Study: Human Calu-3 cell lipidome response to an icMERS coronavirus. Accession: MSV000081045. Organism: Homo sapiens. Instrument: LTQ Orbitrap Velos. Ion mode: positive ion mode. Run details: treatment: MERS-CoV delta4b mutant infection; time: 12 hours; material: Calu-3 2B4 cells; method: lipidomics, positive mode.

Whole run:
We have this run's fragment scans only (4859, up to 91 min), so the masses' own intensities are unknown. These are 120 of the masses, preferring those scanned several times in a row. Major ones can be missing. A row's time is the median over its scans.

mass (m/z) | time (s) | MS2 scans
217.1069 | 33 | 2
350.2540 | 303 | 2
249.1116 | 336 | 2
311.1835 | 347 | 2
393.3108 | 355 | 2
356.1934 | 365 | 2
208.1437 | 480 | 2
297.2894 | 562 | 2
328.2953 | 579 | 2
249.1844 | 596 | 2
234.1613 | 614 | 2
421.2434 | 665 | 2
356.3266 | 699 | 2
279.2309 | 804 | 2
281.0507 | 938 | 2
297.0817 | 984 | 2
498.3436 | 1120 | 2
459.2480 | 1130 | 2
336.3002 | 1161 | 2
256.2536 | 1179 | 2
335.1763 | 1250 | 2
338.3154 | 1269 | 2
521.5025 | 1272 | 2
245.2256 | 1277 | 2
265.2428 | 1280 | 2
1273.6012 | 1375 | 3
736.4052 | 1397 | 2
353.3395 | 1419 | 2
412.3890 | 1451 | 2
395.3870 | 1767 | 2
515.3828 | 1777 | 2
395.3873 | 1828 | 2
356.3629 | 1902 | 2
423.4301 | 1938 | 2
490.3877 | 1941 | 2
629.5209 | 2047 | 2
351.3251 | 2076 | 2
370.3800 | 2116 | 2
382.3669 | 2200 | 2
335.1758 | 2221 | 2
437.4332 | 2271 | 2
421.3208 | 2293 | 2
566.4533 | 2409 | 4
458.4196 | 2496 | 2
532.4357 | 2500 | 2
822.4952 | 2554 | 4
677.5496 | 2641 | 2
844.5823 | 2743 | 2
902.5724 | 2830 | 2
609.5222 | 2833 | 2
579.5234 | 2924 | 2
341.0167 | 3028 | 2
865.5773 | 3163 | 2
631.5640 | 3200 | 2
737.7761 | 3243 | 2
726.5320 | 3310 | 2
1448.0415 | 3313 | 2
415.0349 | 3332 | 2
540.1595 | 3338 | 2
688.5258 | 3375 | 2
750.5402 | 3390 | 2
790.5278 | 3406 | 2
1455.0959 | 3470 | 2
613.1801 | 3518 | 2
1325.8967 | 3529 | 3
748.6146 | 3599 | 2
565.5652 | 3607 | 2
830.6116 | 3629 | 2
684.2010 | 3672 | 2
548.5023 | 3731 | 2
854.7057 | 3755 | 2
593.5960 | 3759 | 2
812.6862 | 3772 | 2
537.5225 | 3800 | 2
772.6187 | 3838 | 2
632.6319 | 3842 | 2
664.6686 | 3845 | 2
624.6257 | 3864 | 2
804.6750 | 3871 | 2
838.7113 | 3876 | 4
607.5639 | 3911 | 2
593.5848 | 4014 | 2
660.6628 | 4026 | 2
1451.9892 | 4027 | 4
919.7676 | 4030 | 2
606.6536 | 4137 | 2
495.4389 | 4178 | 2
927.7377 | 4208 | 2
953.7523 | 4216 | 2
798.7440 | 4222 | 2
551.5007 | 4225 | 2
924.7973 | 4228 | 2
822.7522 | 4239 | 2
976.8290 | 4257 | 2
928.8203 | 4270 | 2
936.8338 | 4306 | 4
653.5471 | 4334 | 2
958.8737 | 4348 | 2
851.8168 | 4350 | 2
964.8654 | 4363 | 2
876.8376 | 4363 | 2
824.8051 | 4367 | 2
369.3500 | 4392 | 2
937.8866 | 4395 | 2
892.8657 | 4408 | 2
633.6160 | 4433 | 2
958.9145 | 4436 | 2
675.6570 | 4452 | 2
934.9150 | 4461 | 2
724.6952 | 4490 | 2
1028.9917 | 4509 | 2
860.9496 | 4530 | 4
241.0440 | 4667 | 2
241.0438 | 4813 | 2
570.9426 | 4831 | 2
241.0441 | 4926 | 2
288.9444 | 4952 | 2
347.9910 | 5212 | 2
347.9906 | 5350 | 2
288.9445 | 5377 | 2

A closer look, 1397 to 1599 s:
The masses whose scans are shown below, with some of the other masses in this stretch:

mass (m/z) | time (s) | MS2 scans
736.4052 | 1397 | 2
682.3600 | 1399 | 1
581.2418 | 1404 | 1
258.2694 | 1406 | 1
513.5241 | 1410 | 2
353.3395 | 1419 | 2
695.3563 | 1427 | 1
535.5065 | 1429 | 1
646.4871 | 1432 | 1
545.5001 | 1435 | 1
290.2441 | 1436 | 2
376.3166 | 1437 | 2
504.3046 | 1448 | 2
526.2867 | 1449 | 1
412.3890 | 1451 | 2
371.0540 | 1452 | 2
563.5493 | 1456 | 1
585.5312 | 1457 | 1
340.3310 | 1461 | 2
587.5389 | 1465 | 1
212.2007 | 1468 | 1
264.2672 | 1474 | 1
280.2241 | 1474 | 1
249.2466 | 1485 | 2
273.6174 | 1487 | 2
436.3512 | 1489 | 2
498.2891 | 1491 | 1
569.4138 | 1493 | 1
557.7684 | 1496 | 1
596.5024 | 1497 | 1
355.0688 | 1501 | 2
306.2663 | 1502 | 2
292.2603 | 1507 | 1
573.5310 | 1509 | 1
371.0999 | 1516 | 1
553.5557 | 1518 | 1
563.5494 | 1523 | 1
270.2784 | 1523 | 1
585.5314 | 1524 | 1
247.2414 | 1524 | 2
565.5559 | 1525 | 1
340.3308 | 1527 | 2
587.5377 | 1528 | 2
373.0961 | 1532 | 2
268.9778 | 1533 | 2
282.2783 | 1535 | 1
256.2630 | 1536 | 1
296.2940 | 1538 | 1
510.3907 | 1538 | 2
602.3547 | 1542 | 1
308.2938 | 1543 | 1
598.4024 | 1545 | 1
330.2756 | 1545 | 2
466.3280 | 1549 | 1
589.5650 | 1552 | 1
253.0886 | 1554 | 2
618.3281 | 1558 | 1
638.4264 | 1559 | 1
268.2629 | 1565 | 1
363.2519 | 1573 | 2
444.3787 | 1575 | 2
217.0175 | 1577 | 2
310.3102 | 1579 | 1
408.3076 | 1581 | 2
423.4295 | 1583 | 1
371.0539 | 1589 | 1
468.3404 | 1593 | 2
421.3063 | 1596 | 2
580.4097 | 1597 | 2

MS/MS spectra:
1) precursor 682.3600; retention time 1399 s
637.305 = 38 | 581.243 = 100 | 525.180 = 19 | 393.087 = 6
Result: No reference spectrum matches. Ranked ion formulas (unconfirmed): C31H56NO15+ 0.28; C35H56NO10S+ 0.18. Losses from the precursor: C2H7N to 637.305.

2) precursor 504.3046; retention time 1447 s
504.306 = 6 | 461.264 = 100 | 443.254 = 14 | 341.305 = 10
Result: C23H48NO7P, seen as [M+Na]+: LPE 18:0. Branching and the place of the chain on the backbone are not determined.
Fragment ions: m/z 341.305 C21H41O3+; m/z 443.254 C21H41NaO6P+; m/z 461.264 C21H43NaO7P+; m/z 504.306 precursor

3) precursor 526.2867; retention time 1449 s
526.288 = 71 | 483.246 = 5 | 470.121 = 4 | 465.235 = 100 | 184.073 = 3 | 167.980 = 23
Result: Elutes with scan 2, and together they fit one molecule, C23H48NO7P, as [M+Na]+ there and [M+2Na-H]+ here. From this scan alone: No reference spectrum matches. Ranked ion formulas (unconfirmed): C27H41N3NaO6+ 0.11.

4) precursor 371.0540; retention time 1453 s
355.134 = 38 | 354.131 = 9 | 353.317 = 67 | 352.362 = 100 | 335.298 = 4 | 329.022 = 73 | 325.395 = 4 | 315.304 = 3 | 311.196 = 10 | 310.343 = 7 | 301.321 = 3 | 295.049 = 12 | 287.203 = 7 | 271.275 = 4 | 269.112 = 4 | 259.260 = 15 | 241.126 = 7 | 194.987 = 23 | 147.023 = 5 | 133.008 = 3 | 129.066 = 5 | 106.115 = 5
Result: Likely metal adduct ion. This scan alone may not settle the call.

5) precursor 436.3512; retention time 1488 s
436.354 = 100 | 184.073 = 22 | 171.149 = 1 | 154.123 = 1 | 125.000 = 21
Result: Ion formula probably C23H51NO4P+. This scan alone may not settle the call.
Structure candidates, most likely first: 2-[hydroxy(octadecoxy)phosphoryl]oxyethyl-trimethylazanium, CCCCCCCCCCCCCCCCCCOP(=O)([O-])OCC[N+](C)(C)C as [M+H]+: 26%; CCCCCCCCCCCCCCCCC(C)OP(=O)(O)OCC[N+](C)(C)C as [M+H]+: 3%; something else: 71%
Fragment ions: m/z 125.000 C2H6O4P+; m/z 154.123 C9H16NO+; m/z 184.073 C5H15NO4P+; m/z 436.354 precursor

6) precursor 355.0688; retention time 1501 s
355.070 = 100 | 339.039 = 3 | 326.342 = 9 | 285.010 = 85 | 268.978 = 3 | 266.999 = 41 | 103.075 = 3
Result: Likely siloxane background ion.

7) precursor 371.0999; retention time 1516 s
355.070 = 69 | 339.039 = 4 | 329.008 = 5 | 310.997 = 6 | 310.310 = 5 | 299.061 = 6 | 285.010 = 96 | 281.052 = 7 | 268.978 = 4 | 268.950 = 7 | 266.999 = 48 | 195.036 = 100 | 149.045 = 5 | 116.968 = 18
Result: Likely siloxane background ion.

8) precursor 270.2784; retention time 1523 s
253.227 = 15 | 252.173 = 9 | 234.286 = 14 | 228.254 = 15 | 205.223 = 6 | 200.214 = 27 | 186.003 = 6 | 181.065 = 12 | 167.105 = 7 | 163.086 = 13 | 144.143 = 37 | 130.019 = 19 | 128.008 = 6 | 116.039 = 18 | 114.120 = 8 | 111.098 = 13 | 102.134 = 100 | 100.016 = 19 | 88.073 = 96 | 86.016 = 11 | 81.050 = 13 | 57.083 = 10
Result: Ion formula probably C17H36NO+. Some main peaks are unassigned, so the spectrum may be mixed.

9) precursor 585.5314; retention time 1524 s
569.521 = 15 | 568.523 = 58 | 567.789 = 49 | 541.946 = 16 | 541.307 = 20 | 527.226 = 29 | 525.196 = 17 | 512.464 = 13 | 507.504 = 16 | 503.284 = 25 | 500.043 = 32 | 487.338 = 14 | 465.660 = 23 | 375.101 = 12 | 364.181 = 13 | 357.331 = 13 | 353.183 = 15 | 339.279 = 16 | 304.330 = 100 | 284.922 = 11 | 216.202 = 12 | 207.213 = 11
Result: The ion is C36H70N2NaO2+. This ion alone may not settle the call. Some main peaks are unassigned, so the spectrum may be mixed.

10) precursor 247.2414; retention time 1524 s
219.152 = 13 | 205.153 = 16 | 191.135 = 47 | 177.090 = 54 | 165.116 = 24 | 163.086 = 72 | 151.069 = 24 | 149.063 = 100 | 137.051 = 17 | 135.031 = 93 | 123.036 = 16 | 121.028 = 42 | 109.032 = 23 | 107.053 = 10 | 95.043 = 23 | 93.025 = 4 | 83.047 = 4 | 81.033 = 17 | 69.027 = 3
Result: The ion is C18H31+. This scan alone may not settle the call. Some main peaks are unassigned, so the spectrum may be mixed.

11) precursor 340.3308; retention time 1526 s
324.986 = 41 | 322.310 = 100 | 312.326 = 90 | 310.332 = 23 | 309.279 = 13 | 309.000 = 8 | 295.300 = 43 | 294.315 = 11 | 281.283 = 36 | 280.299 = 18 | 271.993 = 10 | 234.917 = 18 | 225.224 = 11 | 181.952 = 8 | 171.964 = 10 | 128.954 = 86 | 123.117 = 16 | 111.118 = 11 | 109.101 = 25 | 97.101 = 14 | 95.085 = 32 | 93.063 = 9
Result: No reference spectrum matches. No formula scored well. Low-mass fragments fit 123.117 C9H15+, 111.118 C8H15+, 109.101 C8H13+, 97.101 C7H13+, 95.085 C7H11+.

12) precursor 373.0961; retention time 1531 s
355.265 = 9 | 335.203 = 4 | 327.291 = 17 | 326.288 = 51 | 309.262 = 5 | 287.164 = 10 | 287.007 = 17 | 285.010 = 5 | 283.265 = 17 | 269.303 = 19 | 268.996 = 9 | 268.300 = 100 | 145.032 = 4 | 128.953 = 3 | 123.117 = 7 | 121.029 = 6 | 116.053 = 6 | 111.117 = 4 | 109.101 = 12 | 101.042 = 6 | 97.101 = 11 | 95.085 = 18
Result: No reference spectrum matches. No formula scored well. Low-mass fragments fit 123.117 C9H15+, 109.101 C8H13+, 97.101 C7H13+, 95.085 C7H11+.

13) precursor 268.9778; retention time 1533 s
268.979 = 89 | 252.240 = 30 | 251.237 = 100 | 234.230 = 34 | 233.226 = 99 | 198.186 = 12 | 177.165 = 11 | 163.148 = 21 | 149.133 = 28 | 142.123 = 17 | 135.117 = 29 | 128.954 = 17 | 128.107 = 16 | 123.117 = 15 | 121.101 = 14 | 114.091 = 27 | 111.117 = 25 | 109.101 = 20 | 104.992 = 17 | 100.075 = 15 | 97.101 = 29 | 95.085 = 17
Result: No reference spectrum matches. No formula scored well.

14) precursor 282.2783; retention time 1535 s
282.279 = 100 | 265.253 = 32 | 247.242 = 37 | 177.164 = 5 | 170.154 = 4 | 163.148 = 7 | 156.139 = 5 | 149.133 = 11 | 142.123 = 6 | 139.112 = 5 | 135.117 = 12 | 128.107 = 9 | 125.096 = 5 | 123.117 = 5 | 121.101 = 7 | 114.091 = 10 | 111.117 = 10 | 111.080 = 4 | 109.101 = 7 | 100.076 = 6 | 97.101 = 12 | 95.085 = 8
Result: Tentatively the lipid FA 18:1 amide (C18H35NO, [M+H]+).
Fragment ions: m/z 95.085 C7H11+; m/z 97.101 C7H13+; m/z 100.076 C5H10NO+; m/z 109.101 C8H13+; m/z 111.080 C7H11O+; m/z 111.117 C8H15+; m/z 114.091 C6H12NO+; m/z 121.101 C9H13+; m/z 123.117 C9H15+; m/z 125.096 C8H13O+; m/z 128.107 C7H14NO+; m/z 135.117 C10H15+; m/z 139.112 C9H15O+; m/z 142.123 C8H16NO+; m/z 149.133 C11H17+; m/z 156.139 C9H18NO+; m/z 170.154 C10H20NO+; m/z 247.242 C18H31+; m/z 265.253 C18H33O+; m/z 282.279 precursor

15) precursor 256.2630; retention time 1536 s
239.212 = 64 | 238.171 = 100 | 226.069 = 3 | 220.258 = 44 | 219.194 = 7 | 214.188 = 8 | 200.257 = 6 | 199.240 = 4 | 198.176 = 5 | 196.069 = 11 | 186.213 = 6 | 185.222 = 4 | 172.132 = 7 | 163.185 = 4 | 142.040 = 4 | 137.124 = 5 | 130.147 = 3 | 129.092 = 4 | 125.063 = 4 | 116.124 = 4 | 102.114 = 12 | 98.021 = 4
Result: Ion formula probably C16H34NO+. This scan alone may not settle the call. Some main peaks are unassigned, so the spectrum may be mixed.

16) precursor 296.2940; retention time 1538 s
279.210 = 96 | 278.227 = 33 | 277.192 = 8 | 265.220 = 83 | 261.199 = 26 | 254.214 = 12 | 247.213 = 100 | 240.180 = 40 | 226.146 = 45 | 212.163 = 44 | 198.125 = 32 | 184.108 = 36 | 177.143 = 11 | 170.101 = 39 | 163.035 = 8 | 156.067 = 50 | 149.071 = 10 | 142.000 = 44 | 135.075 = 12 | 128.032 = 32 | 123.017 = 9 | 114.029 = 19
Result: Ion formula probably C19H38NO+. This scan alone may not settle the call. Some main peaks are unassigned, so the spectrum may be mixed.

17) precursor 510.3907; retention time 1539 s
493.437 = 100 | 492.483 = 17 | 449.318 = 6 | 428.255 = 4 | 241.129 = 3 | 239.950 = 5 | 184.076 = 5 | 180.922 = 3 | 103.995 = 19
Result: Ion formula probably C26H57NO6P+. Some main peaks are unassigned, so the spectrum may be mixed.

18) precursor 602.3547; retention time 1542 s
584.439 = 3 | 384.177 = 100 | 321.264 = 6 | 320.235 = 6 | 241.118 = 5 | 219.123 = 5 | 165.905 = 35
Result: Likely Cn1c(=O)n(Cc2cc(C(C)(C)C)c(O)c(C(C)(C)C)c2)c(=O)n(Cc2cc(C(C)(C)C)c(O)c(C(C)(C)C)c2)c1=O (C34H49N3O5, [M+Na]+). This scan alone may not settle the call.
Structure candidates for C34H49N3O5 [M+Na]+, most likely first: Cn1c(=O)n(Cc2cc(C(C)(C)C)c(O)c(C(C)(C)C)c2)c(=O)n(Cc2cc(C(C)(C)C)c(O)c(C(C)(C)C)c2)c1=O: 71%; something else: 29%
Fragment ions: m/z 219.123 C10H19O5+; m/z 241.118 C11H17N2O4+; m/z 320.235 C21H31NNa+; m/z 321.264 C17H37O5+; m/z 384.177 C20H27NNaO5+

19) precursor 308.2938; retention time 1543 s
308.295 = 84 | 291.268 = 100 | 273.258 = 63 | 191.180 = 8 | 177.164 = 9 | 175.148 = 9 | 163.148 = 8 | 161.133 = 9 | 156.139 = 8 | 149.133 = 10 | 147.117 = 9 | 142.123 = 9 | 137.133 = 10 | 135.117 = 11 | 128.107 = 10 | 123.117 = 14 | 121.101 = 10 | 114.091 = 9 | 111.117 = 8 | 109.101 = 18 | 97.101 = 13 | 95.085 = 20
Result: Probably FA 20:2 amide, C20H37NO, as [M+H]+.
Fragment ions: m/z 95.085 C7H11+; m/z 97.101 C7H13+; m/z 109.101 C8H13+; m/z 111.117 C8H15+; m/z 114.091 C6H12NO+; m/z 121.101 C9H13+; m/z 123.117 C9H15+; m/z 128.107 C7H14NO+; m/z 135.117 C10H15+; m/z 137.133 C10H17+; m/z 142.123 C8H16NO+; m/z 147.117 C11H15+; m/z 149.133 C11H17+; m/z 156.139 C9H18NO+; m/z 161.133 C12H17+; m/z 163.148 C12H19+; m/z 177.164 C13H21+; m/z 191.180 C14H23+; m/z 273.258 C20H33+; m/z 291.268 C20H35O+; m/z 308.295 precursor

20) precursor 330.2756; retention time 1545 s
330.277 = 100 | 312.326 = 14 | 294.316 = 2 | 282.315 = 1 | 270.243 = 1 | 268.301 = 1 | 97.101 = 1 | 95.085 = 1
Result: Elutes with scan 19, and the two masses fit one molecule, C20H37NO, as [M+H]+ there and [M+Na]+ here. That would make the ion C20H37NNaO+.

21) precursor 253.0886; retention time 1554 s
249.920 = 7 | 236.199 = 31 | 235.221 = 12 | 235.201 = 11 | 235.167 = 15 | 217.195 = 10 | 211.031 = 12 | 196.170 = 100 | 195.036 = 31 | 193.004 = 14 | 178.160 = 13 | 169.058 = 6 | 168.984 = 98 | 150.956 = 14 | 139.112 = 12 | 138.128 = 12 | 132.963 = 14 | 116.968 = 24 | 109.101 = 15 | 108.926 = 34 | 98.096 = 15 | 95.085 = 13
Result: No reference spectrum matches. No formula scored well. Low-mass fragments fit 139.112 C9H15O+, 109.101 C8H13+, 95.085 C7H11+.

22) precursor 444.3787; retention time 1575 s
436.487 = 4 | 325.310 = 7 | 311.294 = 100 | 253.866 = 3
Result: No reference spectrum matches. Ranked ion formulas (unconfirmed): C24H50N3O4+ 0.32.

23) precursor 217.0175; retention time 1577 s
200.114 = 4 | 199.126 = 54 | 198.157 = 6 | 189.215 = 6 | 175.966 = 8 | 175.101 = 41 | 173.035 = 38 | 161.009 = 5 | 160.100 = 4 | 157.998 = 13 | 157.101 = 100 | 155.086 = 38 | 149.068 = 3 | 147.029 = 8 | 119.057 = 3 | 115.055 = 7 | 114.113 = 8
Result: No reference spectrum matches. No formula scored well.

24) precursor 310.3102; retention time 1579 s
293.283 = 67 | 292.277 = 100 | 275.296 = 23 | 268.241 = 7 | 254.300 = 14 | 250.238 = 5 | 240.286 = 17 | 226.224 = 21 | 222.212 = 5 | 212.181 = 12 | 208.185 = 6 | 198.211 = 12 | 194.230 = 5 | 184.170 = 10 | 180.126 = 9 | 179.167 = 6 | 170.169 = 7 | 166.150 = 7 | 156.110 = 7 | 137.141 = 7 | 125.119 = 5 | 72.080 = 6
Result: Ion formula probably C20H40NO+.
Fragment ions: m/z 184.170 C11H22NO+; m/z 293.283 C20H37O+

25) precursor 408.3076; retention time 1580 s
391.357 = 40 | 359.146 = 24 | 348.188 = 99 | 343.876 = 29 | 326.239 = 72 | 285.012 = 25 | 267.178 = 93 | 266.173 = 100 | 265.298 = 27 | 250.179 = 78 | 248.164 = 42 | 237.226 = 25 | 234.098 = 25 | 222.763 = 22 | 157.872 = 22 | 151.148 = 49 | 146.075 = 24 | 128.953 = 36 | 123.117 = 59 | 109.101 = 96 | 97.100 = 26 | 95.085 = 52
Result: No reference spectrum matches. No formula scored well. Low-mass fragments fit 151.148 C11H19+, 123.117 C9H15+, 109.101 C8H13+, 95.085 C7H11+.

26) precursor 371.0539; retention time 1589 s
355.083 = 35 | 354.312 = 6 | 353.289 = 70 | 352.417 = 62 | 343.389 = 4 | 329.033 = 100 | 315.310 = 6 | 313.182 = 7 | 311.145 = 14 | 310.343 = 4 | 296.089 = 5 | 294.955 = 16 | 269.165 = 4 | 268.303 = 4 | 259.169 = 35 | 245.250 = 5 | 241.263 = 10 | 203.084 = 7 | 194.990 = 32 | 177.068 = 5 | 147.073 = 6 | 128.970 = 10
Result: Likely metal adduct ion. This scan alone may not settle the call.

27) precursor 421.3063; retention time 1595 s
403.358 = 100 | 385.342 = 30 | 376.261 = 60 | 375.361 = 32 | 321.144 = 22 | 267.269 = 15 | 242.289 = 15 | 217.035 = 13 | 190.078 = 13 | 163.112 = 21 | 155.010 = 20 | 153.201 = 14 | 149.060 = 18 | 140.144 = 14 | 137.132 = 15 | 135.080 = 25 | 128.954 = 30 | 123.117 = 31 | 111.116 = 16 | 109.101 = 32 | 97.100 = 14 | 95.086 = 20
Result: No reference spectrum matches. No formula scored well. Low-mass fragments fit 140.144 C9H18N+, 137.132 C10H17+, 123.117 C9H15+, 109.101 C8H13+, 95.086 C7H11+.

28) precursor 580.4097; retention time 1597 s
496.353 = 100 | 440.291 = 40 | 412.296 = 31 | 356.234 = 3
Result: Ion formula probably C35H54N3O4+.
Fragment ions: m/z 412.296 C25H38N3O2+; m/z 440.291 C26H38N3O3+; m/z 496.353 C30H46N3O3+

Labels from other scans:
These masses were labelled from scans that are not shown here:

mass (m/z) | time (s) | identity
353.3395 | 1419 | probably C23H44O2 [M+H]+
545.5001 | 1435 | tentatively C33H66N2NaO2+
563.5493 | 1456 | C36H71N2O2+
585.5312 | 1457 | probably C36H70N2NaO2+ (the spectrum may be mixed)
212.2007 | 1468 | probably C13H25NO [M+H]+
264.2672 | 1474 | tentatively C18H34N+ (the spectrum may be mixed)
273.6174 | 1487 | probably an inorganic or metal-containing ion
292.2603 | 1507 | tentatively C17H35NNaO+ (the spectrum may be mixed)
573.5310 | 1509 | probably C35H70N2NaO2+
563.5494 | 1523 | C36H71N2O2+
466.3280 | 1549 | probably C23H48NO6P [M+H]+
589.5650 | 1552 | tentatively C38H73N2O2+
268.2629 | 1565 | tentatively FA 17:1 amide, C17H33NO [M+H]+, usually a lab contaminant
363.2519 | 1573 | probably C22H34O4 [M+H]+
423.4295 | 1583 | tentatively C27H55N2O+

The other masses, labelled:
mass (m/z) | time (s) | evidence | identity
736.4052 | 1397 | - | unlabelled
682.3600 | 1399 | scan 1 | unlabelled
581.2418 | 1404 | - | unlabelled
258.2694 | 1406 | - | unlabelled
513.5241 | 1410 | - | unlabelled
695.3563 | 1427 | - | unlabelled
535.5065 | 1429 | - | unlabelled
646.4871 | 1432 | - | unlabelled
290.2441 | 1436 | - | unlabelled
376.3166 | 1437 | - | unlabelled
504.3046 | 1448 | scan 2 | putatively LPE 18:0, C23H48NO7P [M+Na]+
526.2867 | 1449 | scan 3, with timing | probably [M+2Na-H]+ of the molecule that gives 504.3046 (putatively LPE 18:0)
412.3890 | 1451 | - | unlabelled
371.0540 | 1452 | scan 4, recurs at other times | probably a metal adduct ion (perhaps background, or a peak's tail)
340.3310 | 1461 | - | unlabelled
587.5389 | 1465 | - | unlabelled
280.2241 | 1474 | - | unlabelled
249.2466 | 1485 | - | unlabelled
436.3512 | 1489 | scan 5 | tentatively C23H51NO4P+
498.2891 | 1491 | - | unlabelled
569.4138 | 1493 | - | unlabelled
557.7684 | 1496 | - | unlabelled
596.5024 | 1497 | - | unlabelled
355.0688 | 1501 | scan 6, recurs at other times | probably a siloxane background ion (perhaps background, or a peak's tail)
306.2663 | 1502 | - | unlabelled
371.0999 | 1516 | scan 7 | probably a siloxane background ion
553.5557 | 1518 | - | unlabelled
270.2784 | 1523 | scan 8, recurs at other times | tentatively C17H36NO+ (the spectrum may be mixed) (perhaps background, or a peak's tail)
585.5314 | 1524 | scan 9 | probably C36H70N2NaO2+ (the spectrum may be mixed)
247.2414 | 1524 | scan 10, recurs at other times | probably C18H31+ (the spectrum may be mixed) (perhaps background, or a peak's tail)
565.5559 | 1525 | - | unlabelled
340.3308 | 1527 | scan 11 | unlabelled
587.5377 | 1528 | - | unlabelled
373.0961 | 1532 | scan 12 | unlabelled
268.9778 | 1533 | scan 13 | unlabelled
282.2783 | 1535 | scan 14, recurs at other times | tentatively FA 18:1 amide, C18H35NO [M+H]+, usually a lab contaminant (perhaps background, or a peak's tail)
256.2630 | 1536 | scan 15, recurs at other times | tentatively C16H34NO+ (the spectrum may be mixed) (perhaps background, or a peak's tail)
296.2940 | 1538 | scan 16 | tentatively C19H38NO+ (the spectrum may be mixed)
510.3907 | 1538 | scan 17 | tentatively C26H57NO6P+ (the spectrum may be mixed)
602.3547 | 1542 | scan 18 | likely Cn1c(=O)n(Cc2cc(C(C)(C)C)c(O)c(C(C)(C)C)c2)c(=O)n(Cc2cc(C(C)(C)C)c(O)c(C(C)(C)C)c2)c1=O, C34H49N3O5 [M+Na]+, usually a lab contaminant
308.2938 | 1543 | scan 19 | likely FA 20:2 amide, C20H37NO [M+H]+
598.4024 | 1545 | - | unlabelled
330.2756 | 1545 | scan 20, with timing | probably [M+Na]+ of the molecule that gives 308.2938 (likely FA 20:2 amide)
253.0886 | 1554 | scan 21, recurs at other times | unlabelled (perhaps background, or a peak's tail)
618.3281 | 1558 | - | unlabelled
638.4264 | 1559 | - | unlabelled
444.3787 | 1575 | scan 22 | unlabelled
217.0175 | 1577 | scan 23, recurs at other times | unlabelled (perhaps background, or a peak's tail)
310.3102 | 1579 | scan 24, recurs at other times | tentatively C20H40NO+ (perhaps background, or a peak's tail)
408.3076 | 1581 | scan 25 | unlabelled
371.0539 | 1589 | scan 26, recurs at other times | probably a metal adduct ion (perhaps background, or a peak's tail)
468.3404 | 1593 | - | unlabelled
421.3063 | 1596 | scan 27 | unlabelled
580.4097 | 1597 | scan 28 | tentatively C35H54N3O4+

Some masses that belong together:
- At 1448 s, 2 masses probably come from one molecule, putatively LPE 18:0 (C23H48NO7P): 504.3046 [M+Na]+ and 526.2867 [M+2Na-H]+.
- At 1543 s, 2 masses probably come from one molecule, likely FA 20:2 amide (C20H37NO): 308.2938 [M+H]+ and 330.2756 [M+Na]+.